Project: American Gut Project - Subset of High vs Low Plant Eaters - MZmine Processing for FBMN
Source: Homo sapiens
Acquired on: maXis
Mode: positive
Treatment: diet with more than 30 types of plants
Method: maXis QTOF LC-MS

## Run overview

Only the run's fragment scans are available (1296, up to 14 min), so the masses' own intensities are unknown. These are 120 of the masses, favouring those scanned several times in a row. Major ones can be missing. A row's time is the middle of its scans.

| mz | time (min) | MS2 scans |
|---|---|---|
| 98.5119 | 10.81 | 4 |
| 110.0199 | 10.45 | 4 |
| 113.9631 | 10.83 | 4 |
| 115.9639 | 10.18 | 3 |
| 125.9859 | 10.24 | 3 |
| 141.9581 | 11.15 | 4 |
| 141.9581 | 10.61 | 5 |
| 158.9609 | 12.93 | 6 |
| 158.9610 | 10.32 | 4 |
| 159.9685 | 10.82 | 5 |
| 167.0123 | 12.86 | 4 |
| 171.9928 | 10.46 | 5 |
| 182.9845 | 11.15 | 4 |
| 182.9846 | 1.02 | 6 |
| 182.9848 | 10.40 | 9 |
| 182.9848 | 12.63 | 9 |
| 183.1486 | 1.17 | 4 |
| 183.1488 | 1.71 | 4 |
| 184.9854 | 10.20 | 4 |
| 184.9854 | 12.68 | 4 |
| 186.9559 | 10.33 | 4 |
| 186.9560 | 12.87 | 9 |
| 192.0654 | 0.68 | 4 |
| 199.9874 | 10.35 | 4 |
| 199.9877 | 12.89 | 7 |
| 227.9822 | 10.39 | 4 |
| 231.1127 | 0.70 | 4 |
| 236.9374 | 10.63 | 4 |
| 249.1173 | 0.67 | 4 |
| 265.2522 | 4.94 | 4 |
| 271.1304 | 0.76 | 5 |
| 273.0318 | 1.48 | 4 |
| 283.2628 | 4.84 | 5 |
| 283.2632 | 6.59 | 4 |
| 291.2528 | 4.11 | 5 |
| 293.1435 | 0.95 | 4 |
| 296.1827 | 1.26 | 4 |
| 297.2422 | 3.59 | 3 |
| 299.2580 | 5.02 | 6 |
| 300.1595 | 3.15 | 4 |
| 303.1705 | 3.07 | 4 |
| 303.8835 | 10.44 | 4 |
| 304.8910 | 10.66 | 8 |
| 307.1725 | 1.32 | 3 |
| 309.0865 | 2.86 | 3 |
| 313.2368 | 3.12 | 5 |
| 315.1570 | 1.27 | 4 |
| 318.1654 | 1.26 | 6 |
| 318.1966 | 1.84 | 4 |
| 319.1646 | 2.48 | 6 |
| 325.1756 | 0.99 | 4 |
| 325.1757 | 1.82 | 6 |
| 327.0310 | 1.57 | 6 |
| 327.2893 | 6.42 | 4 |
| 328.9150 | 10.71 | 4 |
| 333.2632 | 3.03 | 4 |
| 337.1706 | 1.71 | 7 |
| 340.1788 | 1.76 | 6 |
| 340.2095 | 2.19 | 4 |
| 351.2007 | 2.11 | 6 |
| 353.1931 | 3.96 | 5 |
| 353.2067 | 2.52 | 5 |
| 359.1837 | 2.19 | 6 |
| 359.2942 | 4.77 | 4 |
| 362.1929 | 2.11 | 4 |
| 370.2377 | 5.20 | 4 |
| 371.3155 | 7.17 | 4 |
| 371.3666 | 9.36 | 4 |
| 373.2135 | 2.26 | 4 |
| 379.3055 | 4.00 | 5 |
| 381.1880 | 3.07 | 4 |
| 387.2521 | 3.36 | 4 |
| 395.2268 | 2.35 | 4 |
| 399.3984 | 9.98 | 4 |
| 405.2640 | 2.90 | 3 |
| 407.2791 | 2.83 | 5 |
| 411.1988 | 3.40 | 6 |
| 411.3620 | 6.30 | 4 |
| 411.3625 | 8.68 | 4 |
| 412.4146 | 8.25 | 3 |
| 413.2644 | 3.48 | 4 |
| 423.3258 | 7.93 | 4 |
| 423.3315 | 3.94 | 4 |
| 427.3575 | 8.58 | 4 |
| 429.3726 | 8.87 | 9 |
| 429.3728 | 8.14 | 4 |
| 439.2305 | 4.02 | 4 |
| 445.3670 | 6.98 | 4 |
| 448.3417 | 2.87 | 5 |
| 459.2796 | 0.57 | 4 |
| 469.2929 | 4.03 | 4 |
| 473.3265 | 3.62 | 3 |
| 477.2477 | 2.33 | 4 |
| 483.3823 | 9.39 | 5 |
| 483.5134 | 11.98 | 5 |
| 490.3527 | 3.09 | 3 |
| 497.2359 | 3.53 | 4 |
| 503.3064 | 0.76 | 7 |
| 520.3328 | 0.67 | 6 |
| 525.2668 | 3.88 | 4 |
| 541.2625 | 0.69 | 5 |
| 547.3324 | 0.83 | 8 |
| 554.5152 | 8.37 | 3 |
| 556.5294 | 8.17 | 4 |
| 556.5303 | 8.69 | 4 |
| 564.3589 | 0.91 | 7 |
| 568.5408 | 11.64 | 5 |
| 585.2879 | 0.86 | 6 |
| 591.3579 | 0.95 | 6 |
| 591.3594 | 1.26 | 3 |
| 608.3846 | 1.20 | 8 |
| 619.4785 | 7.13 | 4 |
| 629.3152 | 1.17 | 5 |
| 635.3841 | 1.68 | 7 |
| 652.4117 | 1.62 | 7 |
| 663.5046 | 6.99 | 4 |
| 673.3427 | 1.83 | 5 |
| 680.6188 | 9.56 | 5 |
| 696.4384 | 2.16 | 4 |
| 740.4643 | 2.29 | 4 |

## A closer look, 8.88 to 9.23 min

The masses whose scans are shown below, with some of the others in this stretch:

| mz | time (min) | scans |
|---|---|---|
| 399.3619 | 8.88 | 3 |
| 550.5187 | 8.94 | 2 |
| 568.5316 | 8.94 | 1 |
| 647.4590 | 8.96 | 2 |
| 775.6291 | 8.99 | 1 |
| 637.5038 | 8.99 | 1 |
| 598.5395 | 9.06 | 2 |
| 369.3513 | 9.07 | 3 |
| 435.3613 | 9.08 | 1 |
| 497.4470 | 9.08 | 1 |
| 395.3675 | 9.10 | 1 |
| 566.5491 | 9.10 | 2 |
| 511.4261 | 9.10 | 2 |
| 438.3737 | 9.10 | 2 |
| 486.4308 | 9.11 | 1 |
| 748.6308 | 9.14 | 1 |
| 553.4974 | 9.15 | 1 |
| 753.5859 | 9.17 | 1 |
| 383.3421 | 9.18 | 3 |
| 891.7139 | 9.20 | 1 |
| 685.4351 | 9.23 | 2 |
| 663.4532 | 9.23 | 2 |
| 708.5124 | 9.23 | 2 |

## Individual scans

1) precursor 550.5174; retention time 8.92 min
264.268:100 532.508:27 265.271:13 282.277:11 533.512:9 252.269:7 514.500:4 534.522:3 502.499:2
The fragments point to ceramide: Cer 18:1;O2/17:1, C35H67NO3, [M+H]+. Double-bond positions are not determined.
Peaks:
  532.508 = C35H66NO2+
  264.268 = C18H34N+

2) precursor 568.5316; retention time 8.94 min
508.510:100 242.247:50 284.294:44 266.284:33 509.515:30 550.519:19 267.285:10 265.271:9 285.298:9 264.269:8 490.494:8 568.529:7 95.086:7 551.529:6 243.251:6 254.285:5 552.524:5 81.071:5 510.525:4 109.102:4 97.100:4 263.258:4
Tentative composition C35H70NO4+. This scan alone may not settle the call. Confidence 0.71.
Peaks:
  568.529 = C35H70NO4+ precursor
  550.519 = C35H68NO3+
  284.294 = C18H38NO+
  266.284 = C18H36N+
  242.247 = C15H32NO+
  97.100 = C7H13+
  95.086 = C7H11+

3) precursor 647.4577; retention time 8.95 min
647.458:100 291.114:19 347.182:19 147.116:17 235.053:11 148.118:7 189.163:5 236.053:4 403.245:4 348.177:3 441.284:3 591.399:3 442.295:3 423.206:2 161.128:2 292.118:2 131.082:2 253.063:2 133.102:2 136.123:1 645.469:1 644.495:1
C42H64O3P+; most likely C42H63O3P as [M+H]+. No structure assigned. Confidence 0.90. Likely class: Benzene and substituted derivatives. This scan alone may not settle the call.
Peaks:
  647.458 = C42H64O3P+ precursor
  423.206 = C26H32O3P+
  291.114 = C16H20O3P+
  189.163 = C14H21+
  147.116 = C11H15+
  133.102 = C10H13+

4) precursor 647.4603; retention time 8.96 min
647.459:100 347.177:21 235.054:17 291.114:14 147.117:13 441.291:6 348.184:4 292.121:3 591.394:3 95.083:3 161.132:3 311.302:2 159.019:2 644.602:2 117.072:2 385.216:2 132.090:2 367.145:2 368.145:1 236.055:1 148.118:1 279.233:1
Tentatively Irgafos 168, CC(C)(C)c1ccc(OP(Oc2ccc(C(C)(C)C)cc2C(C)(C)C)Oc2ccc(C(C)(C)C)cc2C(C)(C)C)c(C(C)(C)C)c1 (C42H63O3P, [M+H]+). Confidence 0.66.
Peaks:
  647.459 = C42H64O3P+ precursor
  591.394 = C38H56O3P+
  367.145 = C22H24O3P+
  348.184 = C20H29O3P+•
  292.121 = C16H21O3P+•
  291.114 = C16H20O3P+
  161.132 = C12H17+
  159.019 = C6H8O3P+
Possible structures for C42H63O3P [M+H]+ (probability):
  Irgafos 168, CC(C)(C)c1ccc(OP(Oc2ccc(C(C)(C)C)cc2C(C)(C)C)Oc2ccc(C(C)(C)C)cc2C(C)(C)C)c(C(C)(C)C)c1, p=0.66
  tris[2-tert-butyl-4-(2-methylpropyl)phenyl] phosphite, CC(C)Cc1ccc(OP(Oc2ccc(CC(C)C)cc2C(C)(C)C)Oc2ccc(CC(C)C)cc2C(C)(C)C)c(C(C)(C)C)c1, p=0.03
  other, p=0.31

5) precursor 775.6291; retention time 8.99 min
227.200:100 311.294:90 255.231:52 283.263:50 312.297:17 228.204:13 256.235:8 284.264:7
Tentative composition C44H87O10+. Another ion of the same compound would help confirm this. Confidence 0.69.
Peaks:
  311.294 = C20H39O2+
  283.263 = C18H35O2+
  255.231 = C16H31O2+
  227.200 = C14H27O2+

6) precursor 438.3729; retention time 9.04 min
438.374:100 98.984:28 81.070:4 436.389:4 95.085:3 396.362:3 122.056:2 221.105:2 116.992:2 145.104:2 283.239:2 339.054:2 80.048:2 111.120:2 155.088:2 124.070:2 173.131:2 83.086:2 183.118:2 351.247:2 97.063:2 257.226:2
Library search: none. Formula: undetermined. Fragments with one fitting formula: 81.070 C6H9+.

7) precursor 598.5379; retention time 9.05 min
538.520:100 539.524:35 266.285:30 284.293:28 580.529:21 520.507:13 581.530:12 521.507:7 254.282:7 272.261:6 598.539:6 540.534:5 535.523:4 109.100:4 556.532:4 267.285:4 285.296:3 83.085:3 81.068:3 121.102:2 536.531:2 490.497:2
The ion is C36H72NO5+.

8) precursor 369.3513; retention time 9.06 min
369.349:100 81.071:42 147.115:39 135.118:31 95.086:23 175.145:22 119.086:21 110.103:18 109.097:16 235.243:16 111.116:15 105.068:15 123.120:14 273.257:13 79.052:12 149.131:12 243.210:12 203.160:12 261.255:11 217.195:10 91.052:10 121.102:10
The ion is C27H45+.

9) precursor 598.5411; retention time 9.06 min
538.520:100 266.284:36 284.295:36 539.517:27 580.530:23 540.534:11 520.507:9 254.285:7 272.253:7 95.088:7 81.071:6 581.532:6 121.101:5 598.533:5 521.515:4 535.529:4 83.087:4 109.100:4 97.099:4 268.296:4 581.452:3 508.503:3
Probably Cer 36:1;O4, C36H71NO5, as [M+H]+. Confidence 0.74.
Peaks:
  598.533 = C36H72NO5+ precursor
  580.530 = C36H70NO4+
  540.534 = C34H70NO3+
  538.520 = C34H68NO3+
  520.507 = C34H66NO2+
  284.295 = C18H38NO+
  266.284 = C18H36N+
  121.101 = C9H13+

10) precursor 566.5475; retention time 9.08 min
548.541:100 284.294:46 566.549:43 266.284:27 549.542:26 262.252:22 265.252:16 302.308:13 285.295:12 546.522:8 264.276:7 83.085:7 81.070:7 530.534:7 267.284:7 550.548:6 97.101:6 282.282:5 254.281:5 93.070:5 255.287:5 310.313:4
Tentatively the lipid Cer 36:1;O2 (C36H71NO3, [M+H]+). Confidence 0.54.
Peaks:
  566.549 = C36H72NO3+ precursor
  548.541 = C36H70NO2+
  284.294 = C18H38NO+
  266.284 = C18H36N+
  265.252 = C18H33O+
  262.252 = C18H32N+
  97.101 = C7H13+
  93.070 = C7H9+
  83.085 = C6H11+
  81.070 = C6H9+

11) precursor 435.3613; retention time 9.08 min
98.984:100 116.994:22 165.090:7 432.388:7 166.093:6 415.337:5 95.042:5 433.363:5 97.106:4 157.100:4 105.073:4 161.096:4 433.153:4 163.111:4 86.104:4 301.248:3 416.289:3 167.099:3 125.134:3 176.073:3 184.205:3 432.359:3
Tentatively Tris(2-ethylhexyl)phosphate, CCCCC(CC)COP(=O)(OCC(CC)CCCC)OCC(CC)CCCC (C24H51O4P, [M+H]+). This scan alone may not settle the call. Confidence 0.50.
Peaks:
  98.984 = H4O4P+
Possible structures for C24H51O4P [M+H]+ (probability):
  Tris(2-ethylhexyl)phosphate, CCCCC(CC)COP(=O)(OCC(CC)CCCC)OCC(CC)CCCC, p=0.50
  trioctyl phosphate, CCCCCCCCOP(=O)(OCCCCCCCC)OCCCCCCCC, p=0.11
  tris(6-methylheptan-2-yl) phosphate, CC(C)CCCC(C)OP(=O)(OC(C)CCCC(C)C)OC(C)CCCC(C)C, p=0.05
  trioctan-4-yl phosphate, CCCCC(CCC)OP(=O)(OC(CCC)CCCC)OC(CCC)CCCC, p=0.03
  tris(5-methylheptyl) phosphate, CCC(C)CCCCOP(=O)(OCCCCC(C)CC)OCCCCC(C)CC, p=0.03
  other, p=0.28

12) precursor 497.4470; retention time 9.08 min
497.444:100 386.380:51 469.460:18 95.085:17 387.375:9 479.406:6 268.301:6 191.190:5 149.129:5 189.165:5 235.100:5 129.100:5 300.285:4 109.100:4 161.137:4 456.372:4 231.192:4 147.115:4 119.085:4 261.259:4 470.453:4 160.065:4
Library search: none. Formula: undetermined. Fragments with one fitting formula: 119.085 C9H11+, 109.100 C8H13+, 95.085 C7H11+.

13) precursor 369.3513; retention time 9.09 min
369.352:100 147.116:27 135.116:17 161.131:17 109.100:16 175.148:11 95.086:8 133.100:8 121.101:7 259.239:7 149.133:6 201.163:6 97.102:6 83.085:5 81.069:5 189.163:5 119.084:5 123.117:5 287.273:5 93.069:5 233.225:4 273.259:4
The ion is C27H45+. Confidence 1.00.
Peaks:
  369.352 = C27H45+ precursor
  287.273 = C21H35+
  233.225 = C17H29+
  201.163 = C15H21+
  189.163 = C14H21+
  175.148 = C13H19+
  161.131 = C12H17+
  149.133 = C11H17+
  147.116 = C11H15+
  135.116 = C10H15+
  133.100 = C10H13+
  123.117 = C9H15+
  121.101 = C9H13+
  109.100 = C8H13+
  95.086 = C7H11+
  93.069 = C7H9+
  83.085 = C6H11+
  81.069 = C6H9+

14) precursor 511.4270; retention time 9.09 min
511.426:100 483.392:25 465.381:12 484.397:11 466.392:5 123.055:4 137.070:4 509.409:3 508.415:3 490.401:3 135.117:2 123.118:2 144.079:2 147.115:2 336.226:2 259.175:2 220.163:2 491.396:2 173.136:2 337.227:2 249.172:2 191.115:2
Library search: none. Formula: undetermined. Fragments with one fitting formula: 137.070 C7H9N2O+, 135.117 C10H15+, 123.055 C6H7N2O+.

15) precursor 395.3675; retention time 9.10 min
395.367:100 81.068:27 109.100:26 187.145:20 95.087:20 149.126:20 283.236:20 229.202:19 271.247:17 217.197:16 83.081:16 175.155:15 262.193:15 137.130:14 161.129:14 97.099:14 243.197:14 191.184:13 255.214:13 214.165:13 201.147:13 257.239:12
Tentative composition C29H47+. Some main peaks are unassigned, so the spectrum may be mixed.

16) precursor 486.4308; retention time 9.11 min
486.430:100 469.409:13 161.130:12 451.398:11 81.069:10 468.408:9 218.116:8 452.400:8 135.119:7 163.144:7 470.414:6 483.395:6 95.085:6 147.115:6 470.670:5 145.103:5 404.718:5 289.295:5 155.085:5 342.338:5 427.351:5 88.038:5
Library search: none. Formula: undetermined. Fragments with one fitting formula: 155.085 C12H11+, 95.085 C7H11+, 81.069 C6H9+.

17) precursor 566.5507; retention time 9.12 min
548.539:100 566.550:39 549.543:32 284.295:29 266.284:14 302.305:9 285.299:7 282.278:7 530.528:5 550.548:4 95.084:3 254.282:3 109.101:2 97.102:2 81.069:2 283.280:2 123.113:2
Tentatively the lipid Cer 36:1;O2 (C36H71NO3, [M+H]+). Confidence 0.57.
Peaks:
  566.550 = C36H72NO3+ precursor
  548.539 = C36H70NO2+
  530.528 = C36H68NO+
  302.305 = C18H40NO2+
  284.295 = C18H38NO+
  282.278 = C18H36NO+
  266.284 = C18H36N+

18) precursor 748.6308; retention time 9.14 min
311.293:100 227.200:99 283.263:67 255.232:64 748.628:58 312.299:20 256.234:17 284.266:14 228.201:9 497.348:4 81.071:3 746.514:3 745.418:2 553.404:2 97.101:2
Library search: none. Formula candidates: C41H87N3O6P+, score 0.16.

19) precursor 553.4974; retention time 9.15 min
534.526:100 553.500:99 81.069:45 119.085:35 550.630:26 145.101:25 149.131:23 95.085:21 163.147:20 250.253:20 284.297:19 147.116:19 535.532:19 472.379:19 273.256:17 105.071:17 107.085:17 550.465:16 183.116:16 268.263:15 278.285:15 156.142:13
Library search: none. Formula: undetermined. Fragments with one fitting formula: 147.116 C11H15+, 145.101 C11H13+, 119.085 C9H11+, 107.085 C8H11+, 95.085 C7H11+, 81.069 C6H9+.

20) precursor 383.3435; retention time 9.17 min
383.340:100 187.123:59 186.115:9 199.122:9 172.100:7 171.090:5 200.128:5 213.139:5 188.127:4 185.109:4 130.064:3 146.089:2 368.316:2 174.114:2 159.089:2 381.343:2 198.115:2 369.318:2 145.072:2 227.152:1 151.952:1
Tentative composition C26H43N2+. Confidence 0.82.
Peaks:
  383.340 = C26H43N2+ precursor
  199.122 = C13H15N2+
  187.123 = C12H15N2+
  186.115 = C12H14N2+•
  172.100 = C11H12N2+•
  171.090 = C11H11N2+
  130.064 = C9H8N+

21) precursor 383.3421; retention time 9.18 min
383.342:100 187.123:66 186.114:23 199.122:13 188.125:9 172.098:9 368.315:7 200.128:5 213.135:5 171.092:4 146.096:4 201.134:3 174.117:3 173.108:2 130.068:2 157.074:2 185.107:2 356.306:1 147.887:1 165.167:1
Tentative composition C26H43N2+. This scan alone may not settle the call. Confidence 0.68.
Peaks:
  383.342 = C26H43N2+ precursor
  199.122 = C13H15N2+
  187.123 = C12H15N2+
  186.114 = C12H14N2+•
  146.096 = C10H12N+

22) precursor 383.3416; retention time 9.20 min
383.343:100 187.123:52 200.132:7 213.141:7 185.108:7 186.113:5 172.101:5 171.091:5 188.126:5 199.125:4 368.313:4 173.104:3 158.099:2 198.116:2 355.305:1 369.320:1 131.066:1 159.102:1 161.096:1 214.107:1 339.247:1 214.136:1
Tentative composition C26H43N2+. This scan alone may not settle the call. Confidence 0.69.
Peaks:
  383.343 = C26H43N2+ precursor
  187.123 = C12H15N2+
  171.091 = C11H11N2+

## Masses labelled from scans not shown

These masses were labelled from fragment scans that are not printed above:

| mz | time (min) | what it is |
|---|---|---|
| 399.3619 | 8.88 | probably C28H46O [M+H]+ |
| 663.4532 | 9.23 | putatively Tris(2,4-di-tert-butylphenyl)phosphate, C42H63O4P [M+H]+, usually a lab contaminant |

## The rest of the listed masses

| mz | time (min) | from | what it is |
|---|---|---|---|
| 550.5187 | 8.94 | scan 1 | Cer 18:1;O2/17:1, C35H67NO3 [M+H]+ |
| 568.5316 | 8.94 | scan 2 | tentatively C35H70NO4+ |
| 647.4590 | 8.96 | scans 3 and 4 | tentatively Irgafos 168, C42H63O3P [M+H]+, usually a lab contaminant |
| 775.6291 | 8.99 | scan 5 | tentatively C44H87O10+ |
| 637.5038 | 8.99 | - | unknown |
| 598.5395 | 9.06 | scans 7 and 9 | likely Cer 36:1;O4, C36H71NO5 [M+H]+ |
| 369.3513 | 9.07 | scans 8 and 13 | probably C27H45+ |
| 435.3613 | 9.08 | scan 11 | tentatively Tris(2-ethylhexyl)phosphate, C24H51O4P [M+H]+, usually a lab contaminant |
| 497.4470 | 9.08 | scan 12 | unknown |
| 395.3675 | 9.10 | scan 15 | tentatively C29H47+ (the spectrum may be mixed) |
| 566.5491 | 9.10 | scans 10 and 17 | tentatively Cer 36:1;O2, C36H71NO3 [M+H]+ |
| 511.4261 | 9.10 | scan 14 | unknown |
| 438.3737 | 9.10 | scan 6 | unknown |
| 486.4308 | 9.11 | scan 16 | unknown |
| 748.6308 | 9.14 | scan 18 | unknown |
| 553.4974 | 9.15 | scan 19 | unknown |
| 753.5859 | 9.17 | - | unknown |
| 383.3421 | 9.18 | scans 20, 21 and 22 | tentatively C26H43N2+ |
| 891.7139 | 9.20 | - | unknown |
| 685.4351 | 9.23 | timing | probably [M+Na]+ of the molecule that gives 663.4532 (putatively Tris(2,4-di-tert-butylphenyl)phosphate), usually a lab contaminant |
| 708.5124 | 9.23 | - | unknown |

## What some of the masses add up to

- At 9.23 min, 2 masses probably come from one molecule, putatively Tris(2,4-di-tert-butylphenyl)phosphate (C42H63O4P), usually a lab contaminant: 663.4532 [M+H]+ and 685.4351 [M+Na]+.